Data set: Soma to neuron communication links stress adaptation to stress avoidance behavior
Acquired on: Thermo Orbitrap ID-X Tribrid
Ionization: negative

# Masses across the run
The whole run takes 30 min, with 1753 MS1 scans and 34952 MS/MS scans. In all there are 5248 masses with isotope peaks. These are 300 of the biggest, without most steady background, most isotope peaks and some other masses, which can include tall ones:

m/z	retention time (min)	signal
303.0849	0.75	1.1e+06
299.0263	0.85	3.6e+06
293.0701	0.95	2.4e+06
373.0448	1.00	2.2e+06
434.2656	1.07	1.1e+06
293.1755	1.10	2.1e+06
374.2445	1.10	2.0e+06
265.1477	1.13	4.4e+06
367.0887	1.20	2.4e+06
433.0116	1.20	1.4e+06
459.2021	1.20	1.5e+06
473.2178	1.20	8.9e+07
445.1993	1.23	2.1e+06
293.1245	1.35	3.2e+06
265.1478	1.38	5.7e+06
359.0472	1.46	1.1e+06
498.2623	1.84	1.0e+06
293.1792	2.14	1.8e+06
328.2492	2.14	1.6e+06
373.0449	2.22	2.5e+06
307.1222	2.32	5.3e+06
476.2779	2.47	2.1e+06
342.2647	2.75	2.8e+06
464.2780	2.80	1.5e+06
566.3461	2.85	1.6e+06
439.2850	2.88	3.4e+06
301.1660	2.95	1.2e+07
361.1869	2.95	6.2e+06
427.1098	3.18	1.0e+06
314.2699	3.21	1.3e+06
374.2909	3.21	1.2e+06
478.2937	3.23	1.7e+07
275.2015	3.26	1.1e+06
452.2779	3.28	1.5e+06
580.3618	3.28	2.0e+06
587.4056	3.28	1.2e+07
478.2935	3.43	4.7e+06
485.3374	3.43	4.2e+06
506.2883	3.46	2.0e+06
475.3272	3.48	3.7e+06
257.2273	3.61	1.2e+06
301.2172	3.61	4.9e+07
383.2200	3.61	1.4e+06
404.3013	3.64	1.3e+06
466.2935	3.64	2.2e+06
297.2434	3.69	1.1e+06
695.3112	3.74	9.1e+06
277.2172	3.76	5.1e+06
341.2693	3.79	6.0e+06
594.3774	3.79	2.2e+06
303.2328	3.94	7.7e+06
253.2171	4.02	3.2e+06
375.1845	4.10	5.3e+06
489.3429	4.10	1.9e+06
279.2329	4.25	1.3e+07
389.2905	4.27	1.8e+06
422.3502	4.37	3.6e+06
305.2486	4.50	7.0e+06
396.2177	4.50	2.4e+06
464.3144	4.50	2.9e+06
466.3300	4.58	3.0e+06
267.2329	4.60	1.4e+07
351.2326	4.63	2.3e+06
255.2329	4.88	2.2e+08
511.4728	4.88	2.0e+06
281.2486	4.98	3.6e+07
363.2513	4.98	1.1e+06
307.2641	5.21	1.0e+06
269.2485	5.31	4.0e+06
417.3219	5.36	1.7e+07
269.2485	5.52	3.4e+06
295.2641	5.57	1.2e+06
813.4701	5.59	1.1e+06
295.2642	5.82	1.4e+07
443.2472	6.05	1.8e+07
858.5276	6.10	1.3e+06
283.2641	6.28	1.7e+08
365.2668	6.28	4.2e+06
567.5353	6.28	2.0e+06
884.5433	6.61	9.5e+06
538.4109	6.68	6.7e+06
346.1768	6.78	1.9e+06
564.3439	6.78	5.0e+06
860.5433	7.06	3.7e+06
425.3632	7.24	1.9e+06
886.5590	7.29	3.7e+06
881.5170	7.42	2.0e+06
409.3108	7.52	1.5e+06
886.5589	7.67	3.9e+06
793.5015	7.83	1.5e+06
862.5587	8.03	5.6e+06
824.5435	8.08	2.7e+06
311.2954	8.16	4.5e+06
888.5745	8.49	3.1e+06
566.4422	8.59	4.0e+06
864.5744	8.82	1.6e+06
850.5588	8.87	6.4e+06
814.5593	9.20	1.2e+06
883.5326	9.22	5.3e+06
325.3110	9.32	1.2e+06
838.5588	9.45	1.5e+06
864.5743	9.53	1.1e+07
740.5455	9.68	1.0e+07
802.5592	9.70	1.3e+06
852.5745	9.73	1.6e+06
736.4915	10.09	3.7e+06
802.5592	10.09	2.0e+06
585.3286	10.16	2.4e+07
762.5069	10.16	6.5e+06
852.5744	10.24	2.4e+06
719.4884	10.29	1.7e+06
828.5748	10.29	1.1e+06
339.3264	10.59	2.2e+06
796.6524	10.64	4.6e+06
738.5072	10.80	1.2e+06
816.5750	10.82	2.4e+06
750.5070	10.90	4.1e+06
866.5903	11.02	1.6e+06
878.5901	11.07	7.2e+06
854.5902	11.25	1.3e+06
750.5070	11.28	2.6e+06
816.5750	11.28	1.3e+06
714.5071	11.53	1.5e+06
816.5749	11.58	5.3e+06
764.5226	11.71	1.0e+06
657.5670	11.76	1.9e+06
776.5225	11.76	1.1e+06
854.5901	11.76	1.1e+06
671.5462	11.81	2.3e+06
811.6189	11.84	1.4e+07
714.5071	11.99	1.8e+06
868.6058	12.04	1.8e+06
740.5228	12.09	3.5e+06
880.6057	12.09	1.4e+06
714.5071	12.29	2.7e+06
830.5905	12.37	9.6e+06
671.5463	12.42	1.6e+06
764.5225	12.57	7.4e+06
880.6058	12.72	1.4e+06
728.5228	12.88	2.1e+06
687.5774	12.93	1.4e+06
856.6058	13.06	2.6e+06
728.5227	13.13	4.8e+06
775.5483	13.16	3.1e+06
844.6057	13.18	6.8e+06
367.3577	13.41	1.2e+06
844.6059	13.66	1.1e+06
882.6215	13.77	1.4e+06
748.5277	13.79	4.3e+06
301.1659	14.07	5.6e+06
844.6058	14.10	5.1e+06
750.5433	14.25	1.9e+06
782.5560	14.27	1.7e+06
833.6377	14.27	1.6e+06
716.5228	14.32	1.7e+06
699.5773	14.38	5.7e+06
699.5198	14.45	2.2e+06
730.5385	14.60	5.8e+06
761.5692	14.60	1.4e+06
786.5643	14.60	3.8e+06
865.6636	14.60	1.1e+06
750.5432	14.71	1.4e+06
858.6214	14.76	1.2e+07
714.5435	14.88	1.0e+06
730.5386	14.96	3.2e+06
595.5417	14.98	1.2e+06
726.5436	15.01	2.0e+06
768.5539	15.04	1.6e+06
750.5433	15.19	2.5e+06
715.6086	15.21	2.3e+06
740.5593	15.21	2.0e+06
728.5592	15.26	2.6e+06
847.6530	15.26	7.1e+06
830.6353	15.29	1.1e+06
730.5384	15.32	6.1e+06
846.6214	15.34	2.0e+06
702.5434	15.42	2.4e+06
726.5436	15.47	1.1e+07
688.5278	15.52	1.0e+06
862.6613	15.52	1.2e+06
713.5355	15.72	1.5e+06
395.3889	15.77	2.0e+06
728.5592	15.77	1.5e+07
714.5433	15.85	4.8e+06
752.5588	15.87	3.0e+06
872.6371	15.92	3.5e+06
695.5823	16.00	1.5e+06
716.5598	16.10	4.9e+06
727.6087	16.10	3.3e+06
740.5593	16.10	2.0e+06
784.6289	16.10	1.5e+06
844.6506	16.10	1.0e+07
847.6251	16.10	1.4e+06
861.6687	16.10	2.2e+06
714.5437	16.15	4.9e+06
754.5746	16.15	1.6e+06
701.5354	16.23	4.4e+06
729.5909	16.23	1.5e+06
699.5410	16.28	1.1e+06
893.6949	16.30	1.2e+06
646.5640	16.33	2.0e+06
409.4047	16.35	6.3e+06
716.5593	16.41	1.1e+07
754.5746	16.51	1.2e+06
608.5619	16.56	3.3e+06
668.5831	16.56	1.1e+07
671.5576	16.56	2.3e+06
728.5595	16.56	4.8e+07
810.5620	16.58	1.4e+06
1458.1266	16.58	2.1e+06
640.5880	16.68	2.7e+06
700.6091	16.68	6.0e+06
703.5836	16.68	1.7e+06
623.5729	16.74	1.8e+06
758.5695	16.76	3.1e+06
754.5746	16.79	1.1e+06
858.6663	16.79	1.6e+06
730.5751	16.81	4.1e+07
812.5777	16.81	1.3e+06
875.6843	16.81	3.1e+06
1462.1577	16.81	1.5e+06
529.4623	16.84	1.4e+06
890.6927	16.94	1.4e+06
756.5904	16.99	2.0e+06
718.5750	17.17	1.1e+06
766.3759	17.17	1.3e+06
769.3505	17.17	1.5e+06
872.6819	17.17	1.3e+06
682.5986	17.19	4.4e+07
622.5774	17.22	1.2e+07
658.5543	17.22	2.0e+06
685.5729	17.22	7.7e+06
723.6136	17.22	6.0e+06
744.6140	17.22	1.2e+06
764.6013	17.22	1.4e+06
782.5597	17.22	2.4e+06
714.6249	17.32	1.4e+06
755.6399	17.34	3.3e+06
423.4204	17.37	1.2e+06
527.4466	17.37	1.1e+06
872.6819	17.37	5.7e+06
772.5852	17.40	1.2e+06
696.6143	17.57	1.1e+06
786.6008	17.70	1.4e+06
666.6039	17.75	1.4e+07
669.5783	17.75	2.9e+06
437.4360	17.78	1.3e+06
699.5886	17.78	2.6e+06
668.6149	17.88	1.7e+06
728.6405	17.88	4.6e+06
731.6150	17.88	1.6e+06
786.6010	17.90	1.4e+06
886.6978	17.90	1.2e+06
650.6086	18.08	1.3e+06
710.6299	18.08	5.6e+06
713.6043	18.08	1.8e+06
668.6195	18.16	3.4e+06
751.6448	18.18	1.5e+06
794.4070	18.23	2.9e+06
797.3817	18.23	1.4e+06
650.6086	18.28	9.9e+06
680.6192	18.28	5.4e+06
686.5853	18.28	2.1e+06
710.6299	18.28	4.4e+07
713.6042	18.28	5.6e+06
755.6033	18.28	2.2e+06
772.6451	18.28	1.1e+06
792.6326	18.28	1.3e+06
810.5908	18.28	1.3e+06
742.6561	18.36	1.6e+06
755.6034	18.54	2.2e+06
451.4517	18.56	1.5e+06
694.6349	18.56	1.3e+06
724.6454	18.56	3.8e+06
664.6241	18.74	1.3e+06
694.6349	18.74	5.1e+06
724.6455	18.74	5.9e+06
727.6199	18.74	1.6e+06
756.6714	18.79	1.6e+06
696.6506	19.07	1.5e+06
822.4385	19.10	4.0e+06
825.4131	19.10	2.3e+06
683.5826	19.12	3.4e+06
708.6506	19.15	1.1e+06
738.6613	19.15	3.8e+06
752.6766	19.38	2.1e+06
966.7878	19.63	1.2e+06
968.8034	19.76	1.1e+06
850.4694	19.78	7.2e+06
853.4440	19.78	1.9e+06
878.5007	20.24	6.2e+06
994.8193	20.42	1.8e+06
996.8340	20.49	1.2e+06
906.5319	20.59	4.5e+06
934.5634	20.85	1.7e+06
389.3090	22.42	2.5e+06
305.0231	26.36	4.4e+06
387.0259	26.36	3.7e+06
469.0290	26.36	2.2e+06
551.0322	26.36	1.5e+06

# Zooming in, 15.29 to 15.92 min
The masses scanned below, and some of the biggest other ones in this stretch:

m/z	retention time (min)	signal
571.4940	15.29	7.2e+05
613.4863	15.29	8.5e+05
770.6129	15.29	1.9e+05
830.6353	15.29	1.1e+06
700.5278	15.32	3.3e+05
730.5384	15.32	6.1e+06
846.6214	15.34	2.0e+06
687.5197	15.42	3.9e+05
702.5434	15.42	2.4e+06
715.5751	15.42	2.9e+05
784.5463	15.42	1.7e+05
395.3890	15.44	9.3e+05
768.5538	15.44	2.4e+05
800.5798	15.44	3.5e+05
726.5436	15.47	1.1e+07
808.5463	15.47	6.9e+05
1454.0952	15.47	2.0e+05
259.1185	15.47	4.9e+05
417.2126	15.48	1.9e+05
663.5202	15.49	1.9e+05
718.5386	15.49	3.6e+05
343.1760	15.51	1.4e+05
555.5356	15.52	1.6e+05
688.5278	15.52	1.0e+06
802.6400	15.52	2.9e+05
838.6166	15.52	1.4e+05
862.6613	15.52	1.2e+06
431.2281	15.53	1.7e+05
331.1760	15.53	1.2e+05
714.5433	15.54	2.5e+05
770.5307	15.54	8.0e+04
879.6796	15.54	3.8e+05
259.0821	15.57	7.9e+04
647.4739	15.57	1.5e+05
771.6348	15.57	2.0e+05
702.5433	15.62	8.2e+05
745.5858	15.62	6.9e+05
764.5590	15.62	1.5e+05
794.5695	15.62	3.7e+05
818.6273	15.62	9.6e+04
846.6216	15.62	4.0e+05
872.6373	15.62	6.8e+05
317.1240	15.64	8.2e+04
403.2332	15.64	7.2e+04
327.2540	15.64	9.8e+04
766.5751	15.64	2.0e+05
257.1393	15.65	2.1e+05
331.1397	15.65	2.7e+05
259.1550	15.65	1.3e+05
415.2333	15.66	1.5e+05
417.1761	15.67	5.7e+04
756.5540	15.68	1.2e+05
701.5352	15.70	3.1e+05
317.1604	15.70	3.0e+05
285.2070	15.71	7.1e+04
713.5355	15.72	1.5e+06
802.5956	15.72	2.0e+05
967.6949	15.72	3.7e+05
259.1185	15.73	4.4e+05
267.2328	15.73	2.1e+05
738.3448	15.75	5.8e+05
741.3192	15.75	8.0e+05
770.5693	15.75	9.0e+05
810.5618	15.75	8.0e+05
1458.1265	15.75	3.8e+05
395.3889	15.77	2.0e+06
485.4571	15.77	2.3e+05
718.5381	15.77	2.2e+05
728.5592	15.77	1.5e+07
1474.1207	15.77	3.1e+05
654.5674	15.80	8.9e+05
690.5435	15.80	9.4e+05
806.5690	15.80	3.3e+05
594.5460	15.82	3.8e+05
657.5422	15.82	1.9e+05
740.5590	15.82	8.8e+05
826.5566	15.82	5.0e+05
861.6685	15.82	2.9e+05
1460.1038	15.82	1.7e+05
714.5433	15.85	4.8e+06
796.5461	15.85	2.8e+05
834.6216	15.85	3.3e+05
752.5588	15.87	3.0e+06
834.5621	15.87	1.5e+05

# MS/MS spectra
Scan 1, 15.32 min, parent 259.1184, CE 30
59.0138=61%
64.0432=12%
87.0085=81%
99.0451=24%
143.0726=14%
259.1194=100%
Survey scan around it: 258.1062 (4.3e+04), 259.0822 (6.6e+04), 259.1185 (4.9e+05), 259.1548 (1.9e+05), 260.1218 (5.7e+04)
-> Composition C12H19O6-; not identified further.
Peak assignments: 59.0138 C2H3O2-; 87.0085 C3H3O3-; 99.0451 C5H7O2-; 259.1194 precursor

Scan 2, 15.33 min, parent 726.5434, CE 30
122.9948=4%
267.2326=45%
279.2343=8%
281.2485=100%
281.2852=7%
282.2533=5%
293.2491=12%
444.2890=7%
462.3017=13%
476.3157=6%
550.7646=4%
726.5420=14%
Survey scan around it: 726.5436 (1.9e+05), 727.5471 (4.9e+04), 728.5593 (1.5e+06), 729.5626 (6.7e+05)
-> Likely formula C41H78NO7P ([M-H]-, ion C41H77NO7P-). Class: Glycerophospholipids.
Peak assignments: 267.2326 C17H31O2-; 281.2485 C18H33O2-; 281.2852 C19H37O-; 293.2491 C19H33O2-; 444.2890 C23H43NO5P-; 476.3157 C24H47NO6P-; 726.5420 precursor

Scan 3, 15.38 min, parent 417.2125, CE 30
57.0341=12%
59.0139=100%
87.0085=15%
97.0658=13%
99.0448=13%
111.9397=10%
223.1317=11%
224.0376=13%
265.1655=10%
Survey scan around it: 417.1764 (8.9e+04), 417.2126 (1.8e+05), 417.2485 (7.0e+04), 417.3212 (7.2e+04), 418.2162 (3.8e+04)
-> Composition C20H33O9-; not identified further.
Peak assignments: 57.0341 C3H5O-; 59.0139 C2H3O2-; 87.0085 C3H3O3-; 97.0658 C6H9O-; 99.0448 C5H7O2-; 265.1655 C12H25O6-

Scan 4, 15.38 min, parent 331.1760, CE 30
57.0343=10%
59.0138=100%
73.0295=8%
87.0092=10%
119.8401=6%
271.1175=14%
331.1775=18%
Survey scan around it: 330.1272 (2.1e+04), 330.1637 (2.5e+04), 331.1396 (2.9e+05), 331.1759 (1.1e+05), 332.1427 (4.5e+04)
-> Composition C16H27O7-; not identified further.
Peak assignments: 57.0343 C3H5O-; 59.0138 C2H3O2-; 73.0295 C3H5O2-; 87.0092 C3H3O3-; 331.1775 precursor

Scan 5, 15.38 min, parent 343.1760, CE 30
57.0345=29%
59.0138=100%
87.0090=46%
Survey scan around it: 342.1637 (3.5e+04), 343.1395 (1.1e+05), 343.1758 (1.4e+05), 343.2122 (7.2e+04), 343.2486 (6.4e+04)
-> Composition C17H27O7-; not identified further.
Peak assignments: 57.0345 C3H5O-; 59.0138 C2H3O2-; 87.0090 C3H3O3-

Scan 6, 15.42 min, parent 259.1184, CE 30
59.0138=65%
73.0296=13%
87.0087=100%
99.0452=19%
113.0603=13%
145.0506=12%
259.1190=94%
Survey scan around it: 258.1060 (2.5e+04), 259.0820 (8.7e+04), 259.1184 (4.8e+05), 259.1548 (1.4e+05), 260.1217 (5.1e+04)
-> Composition C12H19O6-; not identified further.
Peak assignments: 59.0138 C2H3O2-; 73.0296 C3H5O2-; 87.0087 C3H3O3-; 99.0452 C5H7O2-; 113.0603 C6H9O2-; 145.0506 C6H9O4-; 259.1190 precursor

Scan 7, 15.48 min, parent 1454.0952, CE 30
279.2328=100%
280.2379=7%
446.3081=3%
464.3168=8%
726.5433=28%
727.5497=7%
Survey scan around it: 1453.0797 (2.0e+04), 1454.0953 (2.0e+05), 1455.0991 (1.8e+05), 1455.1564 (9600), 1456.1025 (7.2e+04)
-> Elutes with scan 2, and the two masses fit one molecule, C41H78NO7P, as [M-H]- there and [2M-H]- here. So this ion is probably C82H155N2O14P2-.
Peak assignments: 279.2328 C18H31O2-; 464.3168 C30H42NO3-

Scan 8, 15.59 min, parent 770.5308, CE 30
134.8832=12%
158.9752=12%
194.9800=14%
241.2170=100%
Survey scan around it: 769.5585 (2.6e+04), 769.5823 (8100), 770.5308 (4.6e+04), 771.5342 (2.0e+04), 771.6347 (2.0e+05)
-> A weak lead: PE O-34:1, C39H78NO7P, [M-H+HCOONa]-. Another ion of the same compound would help confirm this.
Peak assignments: 241.2170 C15H29O2-

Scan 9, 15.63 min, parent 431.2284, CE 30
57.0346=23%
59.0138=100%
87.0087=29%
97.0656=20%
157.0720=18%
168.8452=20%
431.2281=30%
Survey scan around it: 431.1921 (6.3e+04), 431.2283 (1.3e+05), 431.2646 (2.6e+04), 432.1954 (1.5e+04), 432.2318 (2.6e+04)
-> Composition C21H35O9-; not identified further.
Peak assignments: 57.0346 C3H5O-; 59.0138 C2H3O2-; 87.0087 C3H3O3-; 97.0656 C6H9O-; 431.2281 precursor

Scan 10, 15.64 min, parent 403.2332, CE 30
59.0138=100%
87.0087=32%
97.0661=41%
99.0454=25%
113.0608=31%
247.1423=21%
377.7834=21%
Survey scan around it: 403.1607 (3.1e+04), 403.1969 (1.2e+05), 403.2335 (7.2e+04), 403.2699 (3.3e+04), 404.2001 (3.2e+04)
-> Composition C20H35O8-; not identified further.
Peak assignments: 59.0138 C2H3O2-; 87.0087 C3H3O3-; 97.0661 C6H9O-; 99.0454 C5H7O2-; 113.0608 C6H9O2-

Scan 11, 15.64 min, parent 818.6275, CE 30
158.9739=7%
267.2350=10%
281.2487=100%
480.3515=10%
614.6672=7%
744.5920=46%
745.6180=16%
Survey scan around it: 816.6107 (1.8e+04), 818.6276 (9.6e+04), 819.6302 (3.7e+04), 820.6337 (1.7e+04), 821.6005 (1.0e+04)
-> Composition C45H89NO9P-; not identified further.
Peak assignments: 281.2487 C18H33O2-; 744.5920 C42H83NO7P- loss of C3H6O2

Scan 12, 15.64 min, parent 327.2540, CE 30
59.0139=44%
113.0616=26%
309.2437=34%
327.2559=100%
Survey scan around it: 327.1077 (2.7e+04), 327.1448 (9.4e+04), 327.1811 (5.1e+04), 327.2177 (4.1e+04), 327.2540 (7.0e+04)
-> Composition C19H35O4-; not identified further.
Peak assignments: 59.0139 C2H3O2-; 113.0616 C6H9O2-; 309.2437 C19H33O3- loss of H2O; 327.2559 precursor

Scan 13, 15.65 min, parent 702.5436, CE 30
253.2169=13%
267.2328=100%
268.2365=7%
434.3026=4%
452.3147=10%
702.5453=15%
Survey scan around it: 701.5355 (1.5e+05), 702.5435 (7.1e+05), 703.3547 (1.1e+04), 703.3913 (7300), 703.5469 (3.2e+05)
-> Likely formula C39H78NO7P ([M-H]-, ion C39H77NO7P-). Class: Glycerophospholipids.
Peak assignments: 253.2169 C16H29O2-; 267.2328 C17H31O2-; 452.3147 C22H47NO6P-; 702.5453 precursor

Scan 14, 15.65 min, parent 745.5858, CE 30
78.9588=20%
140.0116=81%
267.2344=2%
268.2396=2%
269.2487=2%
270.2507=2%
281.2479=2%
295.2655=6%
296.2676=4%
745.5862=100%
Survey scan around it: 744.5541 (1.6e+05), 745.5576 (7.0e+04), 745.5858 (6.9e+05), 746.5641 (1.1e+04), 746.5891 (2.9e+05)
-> Lipid PE-Cer 39:1;O3 (C41H83N2O7P, [M-H]-); chains and positions are not fixed.
Peak assignments: 78.9588 O3P-; 140.0116 C2H7NO4P-; 745.5862 precursor

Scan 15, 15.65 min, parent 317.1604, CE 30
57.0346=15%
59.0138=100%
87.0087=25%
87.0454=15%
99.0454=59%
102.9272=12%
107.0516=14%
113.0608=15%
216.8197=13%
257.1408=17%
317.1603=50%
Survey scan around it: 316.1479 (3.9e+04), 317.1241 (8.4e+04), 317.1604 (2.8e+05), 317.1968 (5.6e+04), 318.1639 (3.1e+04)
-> Composition C15H25O7-; not identified further.
Peak assignments: 57.0346 C3H5O-; 59.0138 C2H3O2-; 87.0087 C3H3O3-; 87.0454 C4H7O2-; 99.0454 C5H7O2-; 113.0608 C6H9O2-; 317.1603 precursor

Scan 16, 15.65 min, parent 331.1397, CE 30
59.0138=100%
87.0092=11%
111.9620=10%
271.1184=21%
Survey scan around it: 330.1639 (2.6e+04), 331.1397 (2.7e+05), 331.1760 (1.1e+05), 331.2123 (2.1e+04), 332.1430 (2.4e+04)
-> Composition C15H23O8-; not identified further.
Peak assignments: 59.0138 C2H3O2-; 87.0092 C3H3O3-; 271.1184 C13H19O6- loss of C2H4O2

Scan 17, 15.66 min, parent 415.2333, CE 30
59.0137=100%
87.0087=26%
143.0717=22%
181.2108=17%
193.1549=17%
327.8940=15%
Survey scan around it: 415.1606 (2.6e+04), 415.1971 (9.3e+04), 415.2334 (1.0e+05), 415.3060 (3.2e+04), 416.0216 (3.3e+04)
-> Composition C21H35O8-; not identified further.
Peak assignments: 59.0137 C2H3O2-; 87.0087 C3H3O3-; 143.0717 C7H11O3-

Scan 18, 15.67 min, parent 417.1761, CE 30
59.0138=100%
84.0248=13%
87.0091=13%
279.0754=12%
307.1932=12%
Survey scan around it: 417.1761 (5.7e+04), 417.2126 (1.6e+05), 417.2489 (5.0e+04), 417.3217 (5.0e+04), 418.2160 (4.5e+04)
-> Composition C19H29O10-; not identified further.
Peak assignments: 59.0138 C2H3O2-; 87.0091 C3H3O3-

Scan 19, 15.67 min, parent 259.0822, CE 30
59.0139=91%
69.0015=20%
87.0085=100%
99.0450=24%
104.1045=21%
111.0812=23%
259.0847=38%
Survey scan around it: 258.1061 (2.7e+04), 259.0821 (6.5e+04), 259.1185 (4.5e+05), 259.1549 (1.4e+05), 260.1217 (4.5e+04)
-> Composition C11H15O7-; not identified further.
Peak assignments: 59.0139 C2H3O2-; 87.0085 C3H3O3-; 99.0450 C5H7O2-; 111.0812 C7H11O-; 259.0847 precursor

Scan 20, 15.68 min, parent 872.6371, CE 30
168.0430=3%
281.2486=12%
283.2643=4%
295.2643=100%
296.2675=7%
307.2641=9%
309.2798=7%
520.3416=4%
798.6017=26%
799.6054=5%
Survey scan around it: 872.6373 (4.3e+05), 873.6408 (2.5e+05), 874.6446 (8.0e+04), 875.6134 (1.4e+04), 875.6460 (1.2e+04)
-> Lipid: PC 19:1_19:1 (C46H88NO8P, [M+CH3COO]-). Chain lengths come from the fragments; sn-positions and double-bond positions are open.
Peak assignments: 281.2486 C18H33O2-; 283.2643 C18H35O2-; 295.2643 C19H35O2-; 307.2641 C20H35O2-; 309.2798 C20H37O2-; 520.3416 C26H51NO7P-; 798.6017 C45H85NO8P- loss of C3H6O2

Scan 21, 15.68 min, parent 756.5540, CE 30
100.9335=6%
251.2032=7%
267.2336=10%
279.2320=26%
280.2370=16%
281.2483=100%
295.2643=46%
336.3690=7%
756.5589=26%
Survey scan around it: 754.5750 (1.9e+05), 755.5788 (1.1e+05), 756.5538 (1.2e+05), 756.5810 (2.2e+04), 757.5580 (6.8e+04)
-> Likely formula C42H80NO8P ([M-H]-, ion C42H79NO8P-).
Peak assignments: 267.2336 C17H31O2-; 279.2320 C18H31O2-; 281.2483 C18H33O2-; 295.2643 C19H35O2-; 756.5589 precursor

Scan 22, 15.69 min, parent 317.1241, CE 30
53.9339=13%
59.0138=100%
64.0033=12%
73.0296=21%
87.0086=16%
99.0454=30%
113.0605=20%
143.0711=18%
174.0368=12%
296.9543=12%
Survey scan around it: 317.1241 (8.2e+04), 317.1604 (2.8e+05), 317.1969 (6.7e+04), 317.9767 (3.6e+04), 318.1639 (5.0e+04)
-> Composition C14H21O8-; not identified further.
Peak assignments: 59.0138 C2H3O2-; 73.0296 C3H5O2-; 87.0086 C3H3O3-; 99.0454 C5H7O2-; 113.0605 C6H9O2-; 143.0711 C7H11O3-

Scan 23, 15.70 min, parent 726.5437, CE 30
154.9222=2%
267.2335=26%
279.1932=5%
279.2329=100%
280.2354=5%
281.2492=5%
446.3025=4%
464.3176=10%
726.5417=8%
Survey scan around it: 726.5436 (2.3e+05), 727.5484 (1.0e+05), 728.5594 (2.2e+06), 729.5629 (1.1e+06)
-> Likely formula C41H78NO7P ([M-H]-, ion C41H77NO7P-). Class: Glycerophospholipids.
Peak assignments: 267.2335 C17H31O2-; 279.2329 C18H31O2-; 281.2492 C18H33O2-; 726.5417 precursor

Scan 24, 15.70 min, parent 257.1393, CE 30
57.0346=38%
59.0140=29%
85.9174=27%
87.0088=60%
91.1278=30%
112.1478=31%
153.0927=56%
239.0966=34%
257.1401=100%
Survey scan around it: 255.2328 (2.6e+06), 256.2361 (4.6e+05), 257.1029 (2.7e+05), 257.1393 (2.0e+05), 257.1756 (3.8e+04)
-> Composition C13H21O5-; not identified further.
Peak assignments: 57.0346 C3H5O-; 59.0140 C2H3O2-; 87.0088 C3H3O3-; 153.0927 C9H13O2-; 257.1401 precursor

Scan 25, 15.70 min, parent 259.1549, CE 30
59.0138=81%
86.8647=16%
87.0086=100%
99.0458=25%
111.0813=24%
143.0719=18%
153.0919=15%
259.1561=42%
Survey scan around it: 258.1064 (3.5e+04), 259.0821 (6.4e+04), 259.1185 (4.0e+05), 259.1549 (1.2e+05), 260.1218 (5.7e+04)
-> Composition C13H23O5-; not identified further.
Peak assignments: 59.0138 C2H3O2-; 87.0086 C3H3O3-; 99.0458 C5H7O2-; 111.0813 C7H11O-; 143.0719 C7H11O3-; 153.0919 C9H13O2-; 259.1561 precursor

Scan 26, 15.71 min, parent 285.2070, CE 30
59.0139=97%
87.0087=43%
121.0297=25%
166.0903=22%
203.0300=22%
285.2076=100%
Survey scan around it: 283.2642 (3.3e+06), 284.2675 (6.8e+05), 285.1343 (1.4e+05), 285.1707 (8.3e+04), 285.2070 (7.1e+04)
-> Composition C16H29O4-; not identified further.
Peak assignments: 59.0139 C2H3O2-; 87.0087 C3H3O3-; 121.0297 C7H5O2-; 285.2076 precursor

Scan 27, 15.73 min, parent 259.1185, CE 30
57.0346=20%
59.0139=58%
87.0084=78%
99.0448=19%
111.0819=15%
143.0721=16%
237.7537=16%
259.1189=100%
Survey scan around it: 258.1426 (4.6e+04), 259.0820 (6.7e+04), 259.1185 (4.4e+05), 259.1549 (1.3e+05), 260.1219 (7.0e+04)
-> Composition C12H19O6-; not identified further.
Peak assignments: 57.0346 C3H5O-; 59.0139 C2H3O2-; 87.0084 C3H3O3-; 99.0448 C5H7O2-; 111.0819 C7H11O-; 143.0721 C7H11O3-; 259.1189 precursor

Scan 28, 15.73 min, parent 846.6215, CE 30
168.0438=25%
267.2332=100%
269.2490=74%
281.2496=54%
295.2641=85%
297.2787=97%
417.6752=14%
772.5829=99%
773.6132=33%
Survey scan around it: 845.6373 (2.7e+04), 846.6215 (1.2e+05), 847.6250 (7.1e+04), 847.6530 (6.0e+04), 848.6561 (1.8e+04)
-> Lipid: PC 36:1 (C44H86NO8P, [M+CH3COO]-). Sum composition; the individual chains are not resolved.
Peak assignments: 168.0438 C4H11NO4P-; 267.2332 C17H31O2-; 269.2490 C17H33O2-; 295.2641 C19H35O2-

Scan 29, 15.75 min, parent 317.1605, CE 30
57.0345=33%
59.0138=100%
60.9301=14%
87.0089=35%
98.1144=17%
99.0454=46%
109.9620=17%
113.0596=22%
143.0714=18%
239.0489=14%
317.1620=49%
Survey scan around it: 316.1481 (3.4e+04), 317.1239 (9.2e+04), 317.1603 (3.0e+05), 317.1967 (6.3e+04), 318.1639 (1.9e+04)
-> Composition C15H25O7-; not identified further.
Peak assignments: 57.0345 C3H5O-; 59.0138 C2H3O2-; 87.0089 C3H3O3-; 99.0454 C5H7O2-; 143.0714 C7H11O3-; 317.1620 precursor

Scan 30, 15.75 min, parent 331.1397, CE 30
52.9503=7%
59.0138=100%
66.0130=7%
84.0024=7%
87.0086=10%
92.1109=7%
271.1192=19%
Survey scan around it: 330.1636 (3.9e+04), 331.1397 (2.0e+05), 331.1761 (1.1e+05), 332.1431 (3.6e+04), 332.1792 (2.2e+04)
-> Composition C15H23O8-; not identified further.
Peak assignments: 59.0138 C2H3O2-; 87.0086 C3H3O3-; 271.1192 C13H19O6- loss of C2H4O2

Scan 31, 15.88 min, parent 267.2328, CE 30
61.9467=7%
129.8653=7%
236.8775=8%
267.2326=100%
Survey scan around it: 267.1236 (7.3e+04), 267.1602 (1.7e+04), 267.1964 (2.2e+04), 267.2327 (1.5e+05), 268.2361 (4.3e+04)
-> Ion formula probably C17H31O2-. Another ion of the same compound would help confirm this.

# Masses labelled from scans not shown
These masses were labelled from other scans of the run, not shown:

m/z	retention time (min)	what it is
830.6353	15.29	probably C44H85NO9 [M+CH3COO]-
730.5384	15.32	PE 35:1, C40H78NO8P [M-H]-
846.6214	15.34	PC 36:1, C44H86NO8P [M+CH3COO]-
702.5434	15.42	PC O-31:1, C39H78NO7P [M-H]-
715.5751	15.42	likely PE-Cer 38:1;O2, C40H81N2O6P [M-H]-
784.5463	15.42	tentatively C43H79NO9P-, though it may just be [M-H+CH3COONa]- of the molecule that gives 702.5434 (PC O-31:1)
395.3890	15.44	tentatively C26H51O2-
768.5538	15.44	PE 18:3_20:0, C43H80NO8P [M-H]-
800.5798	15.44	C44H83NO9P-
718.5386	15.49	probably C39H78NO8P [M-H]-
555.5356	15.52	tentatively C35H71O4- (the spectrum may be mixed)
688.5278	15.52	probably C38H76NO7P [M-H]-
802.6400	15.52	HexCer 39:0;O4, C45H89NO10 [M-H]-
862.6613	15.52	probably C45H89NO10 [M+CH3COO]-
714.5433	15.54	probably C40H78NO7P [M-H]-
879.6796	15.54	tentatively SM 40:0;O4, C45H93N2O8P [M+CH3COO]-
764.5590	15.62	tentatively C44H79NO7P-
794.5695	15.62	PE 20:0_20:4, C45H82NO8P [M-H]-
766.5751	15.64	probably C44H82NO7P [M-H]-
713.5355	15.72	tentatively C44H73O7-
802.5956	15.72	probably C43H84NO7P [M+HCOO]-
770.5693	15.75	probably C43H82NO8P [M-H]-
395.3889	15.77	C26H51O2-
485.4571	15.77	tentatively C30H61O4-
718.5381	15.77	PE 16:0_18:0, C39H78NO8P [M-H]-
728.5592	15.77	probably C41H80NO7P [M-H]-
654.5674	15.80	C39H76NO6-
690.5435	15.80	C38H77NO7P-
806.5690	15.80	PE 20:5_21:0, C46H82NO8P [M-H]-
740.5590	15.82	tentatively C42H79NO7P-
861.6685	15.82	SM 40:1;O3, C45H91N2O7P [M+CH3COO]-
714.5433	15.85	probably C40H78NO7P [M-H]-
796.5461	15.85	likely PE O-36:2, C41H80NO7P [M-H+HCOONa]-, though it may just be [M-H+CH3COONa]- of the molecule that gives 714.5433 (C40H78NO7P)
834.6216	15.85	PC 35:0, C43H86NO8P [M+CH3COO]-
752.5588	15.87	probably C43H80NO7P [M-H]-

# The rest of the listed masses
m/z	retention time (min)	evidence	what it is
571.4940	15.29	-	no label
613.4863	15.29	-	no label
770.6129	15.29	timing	probably [M-H]- of the molecule that gives 830.6353 (C44H85NO9)
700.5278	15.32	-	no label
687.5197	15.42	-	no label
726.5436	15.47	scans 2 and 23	probably C41H78NO7P [M-H]-
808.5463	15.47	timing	probably [M-H+CH3COONa]- of the molecule that gives 726.5436 (C41H78NO7P)
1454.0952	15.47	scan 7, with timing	probably [2M-H]- of the molecule that gives 726.5436 (C41H78NO7P)
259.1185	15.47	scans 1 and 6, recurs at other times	C12H19O6- (perhaps background, or a peak's tail)
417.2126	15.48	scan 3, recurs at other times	C20H33O9- (perhaps background, or a peak's tail)
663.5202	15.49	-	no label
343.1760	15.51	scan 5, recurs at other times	C17H27O7- (perhaps background, or a peak's tail)
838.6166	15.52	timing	probably [M+Cl]- of the molecule that gives 802.6400 (HexCer 39:0;O4)
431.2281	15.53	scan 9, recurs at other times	C21H35O9- (perhaps background, or a peak's tail)
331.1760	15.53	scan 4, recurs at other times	C16H27O7- (perhaps background, or a peak's tail)
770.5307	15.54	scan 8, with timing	tentatively PE O-34:1, C39H78NO7P [M-H+HCOONa]-, though it may just be [M-H+CH3COONa]- of the molecule that gives 688.5278 (C38H76NO7P)
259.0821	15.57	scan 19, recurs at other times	C11H15O7- (perhaps background, or a peak's tail)
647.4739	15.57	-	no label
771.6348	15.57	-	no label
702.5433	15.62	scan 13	probably C39H78NO7P [M-H]-
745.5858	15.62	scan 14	PE-Cer 39:1;O3, C41H83N2O7P [M-H]-
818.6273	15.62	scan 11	C45H89NO9P-
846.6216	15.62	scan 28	PC 36:1, C44H86NO8P [M+CH3COO]-
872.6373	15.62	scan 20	PC 19:1_19:1, C46H88NO8P [M+CH3COO]-
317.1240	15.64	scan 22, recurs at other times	C14H21O8- (perhaps background, or a peak's tail)
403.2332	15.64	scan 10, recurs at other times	C20H35O8- (perhaps background, or a peak's tail)
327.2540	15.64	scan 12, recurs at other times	C19H35O4- (perhaps background, or a peak's tail)
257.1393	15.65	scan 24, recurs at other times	C13H21O5- (perhaps background, or a peak's tail)
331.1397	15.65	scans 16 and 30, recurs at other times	C15H23O8- (perhaps background, or a peak's tail)
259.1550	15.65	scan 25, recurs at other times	C13H23O5- (perhaps background, or a peak's tail)
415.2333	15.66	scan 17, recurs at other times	C21H35O8- (perhaps background, or a peak's tail)
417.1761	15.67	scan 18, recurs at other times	C19H29O10- (perhaps background, or a peak's tail)
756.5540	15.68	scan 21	probably C42H80NO8P [M-H]-
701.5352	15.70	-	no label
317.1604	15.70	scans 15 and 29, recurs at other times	C15H25O7- (perhaps background, or a peak's tail)
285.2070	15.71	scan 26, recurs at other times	C16H29O4- (perhaps background, or a peak's tail)
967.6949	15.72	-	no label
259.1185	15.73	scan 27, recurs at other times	C12H19O6- (perhaps background, or a peak's tail)
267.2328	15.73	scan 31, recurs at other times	tentatively C17H31O2- (perhaps background, or a peak's tail)
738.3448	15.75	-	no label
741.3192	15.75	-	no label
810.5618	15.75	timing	probably [M-H+CH3COONa]- of the molecule that gives 728.5592 (C41H80NO7P)
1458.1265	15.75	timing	probably [2M-H]- of the molecule that gives 728.5592 (C41H80NO7P)
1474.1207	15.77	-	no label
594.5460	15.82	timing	probably [M-H]- of the molecule that gives 654.5674 (C37H73NO4)
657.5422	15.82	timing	probably [M+NO3]- of the molecule that gives 654.5674 (C37H73NO4)
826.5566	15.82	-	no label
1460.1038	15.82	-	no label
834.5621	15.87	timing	probably [M-H+CH3COONa]- of the molecule that gives 752.5588 (C43H80NO7P)

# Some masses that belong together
- At 15.29 min, 2 masses probably come from one molecule, C44H85NO9: 830.6353 [M+CH3COO]- and 770.6129 [M-H]-.
- At 15.47 min, 3 masses probably come from one molecule, C41H78NO7P: 726.5436 [M-H]-, 808.5463 [M-H+CH3COONa]- and 1454.0952 [2M-H]-.
- At 15.52 min, 2 masses probably come from one molecule, HexCer 39:0;O4 (C45H89NO10): 802.6400 [M-H]- and 838.6166 [M+Cl]-.
- At 15.77 min, 3 masses probably come from one molecule, C41H80NO7P: 728.5592 [M-H]-, 810.5618 [M-H+CH3COONa]- and 1458.1265 [2M-H]-.
- At 15.80 min, 3 masses probably come from one molecule, C37H73NO4: 654.5674 [M+CH3COO]-, 594.5460 [M-H]- and 657.5422 [M+NO3]-.
- At 15.87 min, 2 masses probably come from one molecule, C43H80NO7P: 752.5588 [M-H]- and 834.5621 [M-H+CH3COONa]-.